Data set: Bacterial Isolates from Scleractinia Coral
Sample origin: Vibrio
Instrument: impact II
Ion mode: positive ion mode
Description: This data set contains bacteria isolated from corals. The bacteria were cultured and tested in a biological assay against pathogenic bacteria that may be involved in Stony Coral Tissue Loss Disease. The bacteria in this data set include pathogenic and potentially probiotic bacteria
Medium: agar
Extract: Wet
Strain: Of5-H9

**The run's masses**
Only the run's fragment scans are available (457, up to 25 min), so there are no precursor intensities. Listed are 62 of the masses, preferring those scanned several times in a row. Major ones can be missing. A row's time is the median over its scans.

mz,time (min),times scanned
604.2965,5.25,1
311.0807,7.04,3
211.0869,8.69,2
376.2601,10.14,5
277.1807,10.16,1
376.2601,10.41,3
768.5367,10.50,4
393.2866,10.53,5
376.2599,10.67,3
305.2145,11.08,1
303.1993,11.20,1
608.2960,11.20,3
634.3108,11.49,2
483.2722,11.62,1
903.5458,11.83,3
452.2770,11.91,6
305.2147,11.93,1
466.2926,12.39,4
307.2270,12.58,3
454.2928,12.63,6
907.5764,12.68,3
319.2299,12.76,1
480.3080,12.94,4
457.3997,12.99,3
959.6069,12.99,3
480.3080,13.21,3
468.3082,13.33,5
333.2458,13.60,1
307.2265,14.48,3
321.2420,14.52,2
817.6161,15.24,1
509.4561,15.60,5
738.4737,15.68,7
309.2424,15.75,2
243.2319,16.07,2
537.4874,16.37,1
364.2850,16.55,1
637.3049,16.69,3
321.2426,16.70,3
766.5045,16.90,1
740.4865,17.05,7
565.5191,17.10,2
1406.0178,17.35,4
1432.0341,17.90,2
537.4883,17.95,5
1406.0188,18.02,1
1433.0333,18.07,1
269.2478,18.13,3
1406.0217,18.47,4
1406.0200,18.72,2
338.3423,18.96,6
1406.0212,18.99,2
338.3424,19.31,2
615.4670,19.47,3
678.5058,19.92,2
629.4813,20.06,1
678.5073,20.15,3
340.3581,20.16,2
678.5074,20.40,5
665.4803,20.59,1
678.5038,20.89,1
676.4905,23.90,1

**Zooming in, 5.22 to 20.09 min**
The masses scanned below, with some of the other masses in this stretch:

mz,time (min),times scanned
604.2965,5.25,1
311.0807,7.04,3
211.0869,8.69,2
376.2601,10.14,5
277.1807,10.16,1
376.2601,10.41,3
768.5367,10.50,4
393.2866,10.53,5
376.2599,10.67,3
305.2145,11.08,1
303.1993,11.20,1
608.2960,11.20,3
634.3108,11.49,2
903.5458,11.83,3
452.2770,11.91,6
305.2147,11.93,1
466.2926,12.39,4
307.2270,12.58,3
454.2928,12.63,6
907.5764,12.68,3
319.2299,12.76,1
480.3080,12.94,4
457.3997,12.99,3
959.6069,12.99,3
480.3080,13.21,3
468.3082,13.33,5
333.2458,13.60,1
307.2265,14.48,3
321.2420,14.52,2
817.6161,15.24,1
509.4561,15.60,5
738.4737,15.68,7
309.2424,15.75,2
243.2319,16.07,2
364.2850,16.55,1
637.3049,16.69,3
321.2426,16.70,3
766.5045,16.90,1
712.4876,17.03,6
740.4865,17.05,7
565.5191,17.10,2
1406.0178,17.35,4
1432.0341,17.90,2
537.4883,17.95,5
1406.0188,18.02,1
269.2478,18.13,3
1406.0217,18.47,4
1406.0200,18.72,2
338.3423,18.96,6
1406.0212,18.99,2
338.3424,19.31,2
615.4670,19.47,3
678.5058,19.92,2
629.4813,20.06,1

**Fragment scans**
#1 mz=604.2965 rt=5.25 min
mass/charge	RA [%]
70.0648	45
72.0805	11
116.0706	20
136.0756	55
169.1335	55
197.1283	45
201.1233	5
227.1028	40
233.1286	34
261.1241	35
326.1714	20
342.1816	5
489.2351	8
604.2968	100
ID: Likely beta-casochemotide-1, CC(C)C(NC(=O)C1CCCN1C(=O)C(N)Cc1ccc(O)cc1)C(=O)NC(CCC(=O)O)C(=O)N1CCCC1C(=O)O or a close isomer (C29H41N5O9, [M+H]+). Likely class: Polypeptides.
Assigned peaks: m/z 604.2968 precursor | m/z 489.2351 C24H33N4O7+ | m/z 342.1816 C19H24N3O3+ | m/z 326.1714 C15H24N3O5+ | m/z 261.1241 C14H17N2O3+ | m/z 233.1286 C13H17N2O2+ | m/z 227.1028 C10H15N2O4+ | m/z 201.1233 C9H17N2O3+ | m/z 197.1283 C10H17N2O2+ | m/z 169.1335 C9H17N2O+ | m/z 136.0756 C8H10NO+ | m/z 116.0706 C5H10NO2+ | m/z 72.0805 C4H10N+ | m/z 70.0648 C4H8N+

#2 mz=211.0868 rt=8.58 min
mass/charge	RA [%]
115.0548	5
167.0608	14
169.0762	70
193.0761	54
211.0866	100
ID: Likely 1-acetyl beta carboline, CC(=O)c1nccc2c1[nH]c1ccccc12 (C13H10N2O, [M+H]+).
Chance of each structure for C13H10N2O [M+H]+: 0.74 1-acetyl beta carboline, CC(=O)c1nccc2c1[nH]c1ccccc12 | 0.05 1-(3H-benzo[e]benzimidazol-2-yl)ethanone, CC(=O)c1nc2c(ccc3ccccc32)[nH]1 | 0.21 not listed
Assigned peaks: m/z 211.0866 precursor | m/z 193.0761 C13H9N2+ | m/z 169.0762 C11H9N2+ | m/z 167.0608 C11H7N2+ | m/z 115.0548 C9H7+

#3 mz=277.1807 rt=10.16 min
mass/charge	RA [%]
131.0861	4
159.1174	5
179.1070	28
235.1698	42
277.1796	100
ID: Likely C=C1C(C2C(CCC(C)=O)C2(C)C)=CCC1OC(C)=O or a close isomer (C17H24O3, [M+H]+). Likely class: Prenol lipids.
Chance of each structure for C17H24O3 [M+H]+: 0.45 C=C1C(C2C(CCC(C)=O)C2(C)C)=CCC1OC(C)=O | 0.11 (2,6-ditert-butyl-4-formylphenyl) acetate, CC(=O)Oc1c(C(C)(C)C)cc(C=O)cc1C(C)(C)C | 0.04 CC(=O)Oc1c(C)cc2c(c1O)C(C)CCC2C(C)C | 0.40 not listed
Assigned peaks: m/z 277.1796 precursor | m/z 235.1698 C15H23O2+ | m/z 179.1070 C11H15O2+ | m/z 159.1174 C12H15+ | m/z 131.0861 C10H11+

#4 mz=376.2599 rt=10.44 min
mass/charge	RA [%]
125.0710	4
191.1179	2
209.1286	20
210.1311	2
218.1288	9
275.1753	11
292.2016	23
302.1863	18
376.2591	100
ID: Tentatively CC(C)(C)C(=O)Nc1cc(NC(=O)C(C)(C)C)cc(NC(=O)C(C)(C)C)c1 (C21H33N3O3, [M+H]+). Likely class: Benzene and substituted derivatives.
Chance of each structure for C21H33N3O3 [M+H]+: 0.69 CC(C)(C)C(=O)Nc1cc(NC(=O)C(C)(C)C)cc(NC(=O)C(C)(C)C)c1 | 0.31 not listed
Assigned peaks: m/z 376.2591 precursor | m/z 302.1863 C17H24N3O2+ | m/z 292.2016 C16H26N3O2+ | m/z 275.1753 C16H23N2O2+ | m/z 218.1288 C12H16N3O+ | m/z 209.1286 C11H17N2O2+ | m/z 191.1179 C11H15N2O+ | m/z 125.0710 C6H9N2O+

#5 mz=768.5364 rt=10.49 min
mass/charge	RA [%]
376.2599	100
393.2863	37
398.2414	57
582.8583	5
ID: Tentative composition C42H70N7O6+. Another ion of the same compound would help confirm this.
Assigned peaks: m/z 393.2863 C21H37N4O3+ | m/z 376.2599 C21H34N3O3+

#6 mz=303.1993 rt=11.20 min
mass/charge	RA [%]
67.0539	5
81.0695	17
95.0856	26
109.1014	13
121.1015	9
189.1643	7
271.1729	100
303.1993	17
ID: Losses from the precursor: CH4O to 271.1729. Formula candidates: C16H31O3S+ 0.55. If C16H31O3S+: assigned ions: 271.1729 C15H27O2S+, 189.1643 C14H21+, 109.1014 C8H13+, 95.0856 C7H11+, 81.0695 C6H9+, 67.0539 C5H7+. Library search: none.

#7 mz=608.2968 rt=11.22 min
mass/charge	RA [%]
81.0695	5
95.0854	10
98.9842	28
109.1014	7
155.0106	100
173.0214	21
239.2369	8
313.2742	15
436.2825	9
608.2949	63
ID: Small ions: 109.1014 C8H13+, 95.0854 C7H11+, 81.0695 C6H9+. Formula candidates: C31H47NO9P+ 0.46. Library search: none.

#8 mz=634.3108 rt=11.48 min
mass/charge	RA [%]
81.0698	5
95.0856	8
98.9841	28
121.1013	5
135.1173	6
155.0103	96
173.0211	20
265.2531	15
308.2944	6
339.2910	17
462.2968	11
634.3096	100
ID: Small ions: 95.0856 C7H11+, 81.0698 C6H9+. Formula: undetermined. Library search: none.

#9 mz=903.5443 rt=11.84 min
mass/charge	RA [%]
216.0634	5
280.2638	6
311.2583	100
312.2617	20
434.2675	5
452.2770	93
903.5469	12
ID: Tentative composition C42H85N2O14P2+. Likely class: Glycerophospholipids.
Assigned peaks: m/z 903.5469 precursor | m/z 452.2770 C21H43NO7P+ | m/z 311.2583 C19H35O3+ | m/z 280.2638 C18H34NO+ | m/z 216.0634 C5H15NO6P+

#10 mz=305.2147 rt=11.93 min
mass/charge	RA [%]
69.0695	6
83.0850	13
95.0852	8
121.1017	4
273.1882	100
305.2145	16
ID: Losses from the precursor: CH4O to 273.1882. Formula candidates: C16H33O3S+ 0.77. Top candidate: [M+H]+ of C16H32O3S. If C16H33O3S+: assigned product ions: 273.1882 C15H29O2S+, 95.0852 C7H11+, 83.0850 C6H11+, 69.0695 C5H9+. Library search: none.

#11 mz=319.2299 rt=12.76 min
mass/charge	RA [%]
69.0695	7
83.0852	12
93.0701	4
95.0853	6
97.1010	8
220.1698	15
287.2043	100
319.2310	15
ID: Losses from the precursor: CH4O to 287.2043. Formula candidates: C17H35O3S+ 0.51. Top candidate: [M+H]+ of C17H34O3S. If C17H35O3S+: fragment formulas: 287.2043 C16H31O2S+, 97.1010 C7H13+, 95.0853 C7H11+, 93.0701 C7H9+, 83.0852 C6H11+, 69.0695 C5H9+. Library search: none.

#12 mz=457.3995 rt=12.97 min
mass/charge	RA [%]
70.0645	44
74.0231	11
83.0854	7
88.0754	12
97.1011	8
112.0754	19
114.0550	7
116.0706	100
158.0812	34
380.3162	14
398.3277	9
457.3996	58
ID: Formula candidates: C26H53N2O4+ 0.80. Top candidate: [M+H]+ of C26H52N2O4. If C26H53N2O4+: fragments: 398.3277 C23H44NO4+, 380.3162 C23H42NO3+, 158.0812 C7H12NO3+, 116.0706 C5H10NO2+, 114.0550 C5H8NO2+, 112.0754 C6H10NO+, 97.1011 C7H13+, 88.0754 C4H10NO+, 83.0854 C6H11+, 74.0231 C2H4NO2+, 70.0645 C4H8N+. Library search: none.

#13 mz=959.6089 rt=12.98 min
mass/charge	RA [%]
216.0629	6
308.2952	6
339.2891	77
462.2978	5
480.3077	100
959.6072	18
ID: Tentative composition C46H93N2O14P2+. Likely class: Glycerophospholipids.
Assigned peaks: m/z 959.6072 precursor | m/z 480.3077 C23H47NO7P+ | m/z 462.2978 C23H45NO6P+ | m/z 339.2891 C21H39O3+ | m/z 308.2952 C20H38NO+ | m/z 216.0629 C5H15NO6P+

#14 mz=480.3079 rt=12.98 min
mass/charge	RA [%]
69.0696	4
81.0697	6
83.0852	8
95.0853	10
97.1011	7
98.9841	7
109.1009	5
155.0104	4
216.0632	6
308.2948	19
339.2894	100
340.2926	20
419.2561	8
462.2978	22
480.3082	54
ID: Lipid: LPE 18:1 (C23H46NO7P, [M+H]+).
Assigned peaks: m/z 480.3082 precursor | m/z 462.2978 C23H45NO6P+ | m/z 419.2561 C21H40O6P+ | m/z 339.2894 C21H39O3+ | m/z 308.2948 C20H38NO+ | m/z 216.0632 C5H15NO6P+ | m/z 155.0104 C3H8O5P+ | m/z 109.1009 C8H13+ | m/z 98.9841 H4O4P+ | m/z 97.1011 C7H13+ | m/z 95.0853 C7H11+ | m/z 83.0852 C6H11+ | m/z 81.0697 C6H9+ | m/z 69.0696 C5H9+

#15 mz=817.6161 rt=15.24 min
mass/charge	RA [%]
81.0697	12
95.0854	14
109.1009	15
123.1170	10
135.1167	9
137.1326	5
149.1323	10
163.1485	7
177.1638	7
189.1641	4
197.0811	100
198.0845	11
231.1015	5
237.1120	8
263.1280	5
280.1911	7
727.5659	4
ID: Small ions: 163.1485 C12H19+, 149.1323 C11H17+, 123.1170 C9H15+, 109.1009 C8H13+, 95.0854 C7H11+, 81.0697 C6H9+. Formula: undetermined. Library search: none.

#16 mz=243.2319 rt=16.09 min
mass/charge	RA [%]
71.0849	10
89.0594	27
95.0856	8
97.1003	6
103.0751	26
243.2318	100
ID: A weak lead: FA 15:0, C15H30O2, [M+H]+.
Assigned peaks: m/z 243.2318 precursor | m/z 103.0751 C5H11O2+ | m/z 97.1003 C7H13+ | m/z 95.0856 C7H11+ | m/z 71.0849 C5H11+

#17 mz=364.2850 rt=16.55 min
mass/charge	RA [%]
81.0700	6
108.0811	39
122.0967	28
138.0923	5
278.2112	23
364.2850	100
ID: Tentative composition C22H38NO3+.
Chance of each structure for C22H37NO3 [M+H]+: 0.07 CC(=CCC(C)C=C1CN2CCCC2C(C)(O)C1)C1OC(C)(C)OC1C | 0.06 3-(4-dodecanoyl-1,3,5-trimethylpyrrol-2-yl)propanoic acid, CCCCCCCCCCCC(=O)c1c(C)c(CCC(=O)O)n(C)c1C | 0.05 C=CCCCCCCCCC1=CC2COCC(C1)N2C(=O)OC(C)(C)C | 0.82 not listed
Assigned peaks: m/z 364.2850 precursor | m/z 278.2112 C17H28NO2+ | m/z 138.0923 C8H12NO+ | m/z 122.0967 C8H12N+ | m/z 108.0811 C7H10N+ | m/z 81.0700 C6H9+

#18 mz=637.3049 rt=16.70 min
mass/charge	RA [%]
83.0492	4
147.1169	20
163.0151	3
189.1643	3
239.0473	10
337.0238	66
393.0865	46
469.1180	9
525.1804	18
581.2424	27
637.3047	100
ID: Tentatively CC(C)(C)c1ccc(OP2(=O)OCC3(CO2)COP(=O)(Oc2ccc(C(C)(C)C)cc2C(C)(C)C)OC3)c(C(C)(C)C)c1 (C33H50O8P2, [M+H]+).
Chance of each structure for C33H50O8P2 [M+H]+: 0.64 CC(C)(C)c1ccc(OP2(=O)OCC3(CO2)COP(=O)(Oc2ccc(C(C)(C)C)cc2C(C)(C)C)OC3)c(C(C)(C)C)c1 | 0.36 not listed
Assigned peaks: m/z 637.3047 precursor | m/z 581.2424 C29H43O8P2+ | m/z 525.1804 C25H35O8P2+ | m/z 469.1180 C21H27O8P2+ | m/z 393.0865 C15H23O8P2+ | m/z 337.0238 C11H15O8P2+ | m/z 239.0473 C11H12O4P+ | m/z 189.1643 C14H21+ | m/z 163.0151 C5H8O4P+ | m/z 147.1169 C11H15+ | m/z 83.0492 C5H7O+

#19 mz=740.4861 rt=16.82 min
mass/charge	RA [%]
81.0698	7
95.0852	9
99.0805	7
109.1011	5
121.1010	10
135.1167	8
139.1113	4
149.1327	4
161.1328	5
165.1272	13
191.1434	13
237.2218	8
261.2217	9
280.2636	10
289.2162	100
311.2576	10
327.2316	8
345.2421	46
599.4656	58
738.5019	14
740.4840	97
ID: Tentative composition C40H71NO9P+.
Assigned peaks: m/z 740.4840 precursor | m/z 345.2421 C22H33O3+ | m/z 327.2316 C22H31O2+ | m/z 311.2576 C19H35O3+ | m/z 289.2162 C19H29O2+ | m/z 280.2636 C18H34NO+ | m/z 261.2217 C18H29O+ | m/z 237.2218 C16H29O+ | m/z 191.1434 C13H19O+ | m/z 165.1272 C11H17O+ | m/z 161.1328 C12H17+ | m/z 149.1327 C11H17+ | m/z 139.1113 C9H15O+ | m/z 109.1011 C8H13+ | m/z 99.0805 C6H11O+ | m/z 95.0852 C7H11+ | m/z 81.0698 C6H9+

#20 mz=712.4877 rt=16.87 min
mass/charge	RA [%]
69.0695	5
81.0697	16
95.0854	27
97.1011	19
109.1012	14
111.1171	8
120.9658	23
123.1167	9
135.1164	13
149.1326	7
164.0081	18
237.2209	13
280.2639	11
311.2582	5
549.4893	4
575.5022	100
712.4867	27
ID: Ion C37H72NNaO8P+, likely [M+Na]+ of C37H72NO8P; structure open. Likely class: Glycerophospholipids. A better scan would help confirm this.
Assigned peaks: m/z 712.4867 precursor | m/z 575.5022 C35H68NaO4+ | m/z 549.4893 C35H65O4+ | m/z 311.2582 C19H35O3+ | m/z 280.2639 C18H34NO+ | m/z 237.2209 C16H29O+ | m/z 164.0081 C2H8NNaO4P+ | m/z 149.1326 C11H17+ | m/z 123.1167 C9H15+ | m/z 111.1171 C8H15+ | m/z 109.1012 C8H13+ | m/z 97.1011 C7H13+ | m/z 95.0854 C7H11+ | m/z 81.0697 C6H9+ | m/z 69.0695 C5H9+

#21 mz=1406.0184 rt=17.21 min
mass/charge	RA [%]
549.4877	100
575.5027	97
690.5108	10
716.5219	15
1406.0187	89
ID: Composition C74H148N2NaO16P2+; not identified further. Another ion of the same compound would help confirm this. Much of the strong signal is not assigned to this ion.

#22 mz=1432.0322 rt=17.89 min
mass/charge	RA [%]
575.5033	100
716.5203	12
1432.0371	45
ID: Tentative composition C78H149N2O16P2+. Another ion of the same compound would help confirm this. Much of the strong signal is not assigned to this ion.

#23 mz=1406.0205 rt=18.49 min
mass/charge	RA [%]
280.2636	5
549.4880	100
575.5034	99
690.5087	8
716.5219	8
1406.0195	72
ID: Tentative composition C74H148N2NaO16P2+. Another ion of the same compound would help confirm this. Much of the strong signal is not assigned to this ion.

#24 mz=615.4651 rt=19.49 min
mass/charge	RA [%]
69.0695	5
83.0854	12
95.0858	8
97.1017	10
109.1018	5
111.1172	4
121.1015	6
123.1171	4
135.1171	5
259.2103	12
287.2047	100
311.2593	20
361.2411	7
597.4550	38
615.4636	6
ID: Losses from the precursor: H2O to 597.4550. Small ions: 109.1018 C8H13+, 97.1017 C7H13+, 95.0858 C7H11+, 83.0854 C6H11+. Formula candidates: C35H67O6S+ 0.25. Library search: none.

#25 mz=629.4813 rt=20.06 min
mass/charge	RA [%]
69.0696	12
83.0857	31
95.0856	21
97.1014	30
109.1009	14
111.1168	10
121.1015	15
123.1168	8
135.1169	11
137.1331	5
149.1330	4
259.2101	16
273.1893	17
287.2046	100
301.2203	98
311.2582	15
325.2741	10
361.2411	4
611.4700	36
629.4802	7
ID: Tentative composition C36H69O6S+.
Chance of each structure for C36H68O6S [M+H]+: 0.29 CCCCCCCCCCCCCCC(=O)OC(CO)COC(=O)CCCCCCCCCCCCCCCSC(C)=O | 0.08 CCCCCCCCCCCCCCCC(=O)OC(CO)COC(=O)CCCCCCCCCCCCCCSC(C)=O | 0.63 not listed
Assigned peaks: m/z 629.4802 precursor | m/z 611.4700 C36H67O5S+ | m/z 361.2411 C19H37O4S+ | m/z 325.2741 C20H37O3+ | m/z 311.2582 C19H35O3+ | m/z 301.2203 C17H33O2S+ | m/z 287.2046 C16H31O2S+ | m/z 273.1893 C15H29O2S+ | m/z 259.2101 C15H31OS+ | m/z 149.1330 C11H17+ | m/z 137.1331 C10H17+ | m/z 123.1168 C9H15+ | m/z 111.1168 C8H15+ | m/z 109.1009 C8H13+ | m/z 97.1014 C7H13+ | m/z 95.0856 C7H11+ | m/z 83.0857 C6H11+ | m/z 69.0696 C5H9+

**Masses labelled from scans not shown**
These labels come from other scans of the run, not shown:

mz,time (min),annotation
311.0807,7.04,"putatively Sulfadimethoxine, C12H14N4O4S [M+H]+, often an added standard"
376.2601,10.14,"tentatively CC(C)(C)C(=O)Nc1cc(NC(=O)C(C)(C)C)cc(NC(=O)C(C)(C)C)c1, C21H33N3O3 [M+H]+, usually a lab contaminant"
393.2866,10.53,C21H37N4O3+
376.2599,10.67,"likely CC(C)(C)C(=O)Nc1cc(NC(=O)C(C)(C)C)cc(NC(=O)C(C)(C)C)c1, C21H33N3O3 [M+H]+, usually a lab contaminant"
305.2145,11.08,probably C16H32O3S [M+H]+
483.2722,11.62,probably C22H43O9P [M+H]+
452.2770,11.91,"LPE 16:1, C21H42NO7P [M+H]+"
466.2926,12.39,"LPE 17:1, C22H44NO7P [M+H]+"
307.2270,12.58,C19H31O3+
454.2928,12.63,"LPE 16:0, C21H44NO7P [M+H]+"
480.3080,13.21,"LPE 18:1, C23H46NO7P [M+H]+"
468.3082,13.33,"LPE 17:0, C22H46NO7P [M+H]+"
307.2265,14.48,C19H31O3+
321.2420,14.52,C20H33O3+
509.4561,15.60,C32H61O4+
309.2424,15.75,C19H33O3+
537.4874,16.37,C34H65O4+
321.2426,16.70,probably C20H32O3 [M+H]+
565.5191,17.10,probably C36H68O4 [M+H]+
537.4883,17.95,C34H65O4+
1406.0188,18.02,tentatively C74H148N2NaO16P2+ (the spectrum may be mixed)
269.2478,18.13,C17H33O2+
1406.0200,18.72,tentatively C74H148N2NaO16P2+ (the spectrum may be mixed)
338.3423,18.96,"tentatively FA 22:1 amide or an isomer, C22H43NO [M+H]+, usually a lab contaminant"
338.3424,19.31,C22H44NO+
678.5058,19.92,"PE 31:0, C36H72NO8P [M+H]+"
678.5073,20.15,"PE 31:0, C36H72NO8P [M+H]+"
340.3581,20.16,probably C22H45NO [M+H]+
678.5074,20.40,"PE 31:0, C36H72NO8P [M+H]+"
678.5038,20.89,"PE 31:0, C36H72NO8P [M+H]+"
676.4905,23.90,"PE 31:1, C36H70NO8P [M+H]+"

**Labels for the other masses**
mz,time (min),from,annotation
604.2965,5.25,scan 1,"likely beta-casochemotide-1 or an isomer, C29H41N5O9 [M+H]+"
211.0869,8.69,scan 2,"likely 1-acetyl beta carboline, C13H10N2O [M+H]+"
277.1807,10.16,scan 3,"likely C=C1C(C2C(CCC(C)=O)C2(C)C)=CCC1OC(C)=O or an isomer, C17H24O3 [M+H]+"
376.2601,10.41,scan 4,"tentatively CC(C)(C)C(=O)Nc1cc(NC(=O)C(C)(C)C)cc(NC(=O)C(C)(C)C)c1, C21H33N3O3 [M+H]+, usually a lab contaminant"
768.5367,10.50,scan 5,tentatively C42H70N7O6+
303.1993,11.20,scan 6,unknown
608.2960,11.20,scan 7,unknown
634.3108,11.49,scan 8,unknown
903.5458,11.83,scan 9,tentatively C42H85N2O14P2+
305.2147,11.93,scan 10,unknown
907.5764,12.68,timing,probably [2M+H]+ of the molecule that gives 454.2928 (LPE 16:0)
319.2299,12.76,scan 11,unknown
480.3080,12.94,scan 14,"LPE 18:1, C23H46NO7P [M+H]+"
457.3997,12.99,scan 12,unknown
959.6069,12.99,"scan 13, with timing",probably [2M+H]+ of the molecule that gives 480.3080 (LPE 18:1)
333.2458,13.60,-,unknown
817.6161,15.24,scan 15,unknown
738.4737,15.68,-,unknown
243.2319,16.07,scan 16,"tentatively FA 15:0, C15H30O2 [M+H]+"
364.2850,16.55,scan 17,tentatively C22H38NO3+
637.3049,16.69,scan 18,"tentatively CC(C)(C)c1ccc(OP2(=O)OCC3(CO2)COP(=O)(Oc2ccc(C(C)(C)C)cc2C(C)(C)C)OC3)c(C(C)(C)C)c1, C33H50O8P2 [M+H]+, usually a lab contaminant"
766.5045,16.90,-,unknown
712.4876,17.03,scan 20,probably C37H72NO8P [M+Na]+
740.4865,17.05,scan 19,tentatively C40H71NO9P+
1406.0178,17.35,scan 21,probably C74H148N2NaO16P2+ (the spectrum may be mixed)
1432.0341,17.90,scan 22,tentatively C78H149N2O16P2+ (the spectrum may be mixed)
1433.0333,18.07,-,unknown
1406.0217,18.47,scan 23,tentatively C74H148N2NaO16P2+ (the spectrum may be mixed)
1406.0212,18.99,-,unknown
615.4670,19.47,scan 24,unknown
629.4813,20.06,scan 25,tentatively C36H69O6S+
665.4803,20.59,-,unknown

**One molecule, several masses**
- At 12.63 min, 2 masses probably come from one molecule, LPE 16:0 (C21H44NO7P): 454.2928 [M+H]+ and 907.5764 [2M+H]+.
- At 12.94 min, 2 masses probably come from one molecule, LPE 18:1 (C23H46NO7P): 480.3080 [M+H]+ and 959.6069 [2M+H]+.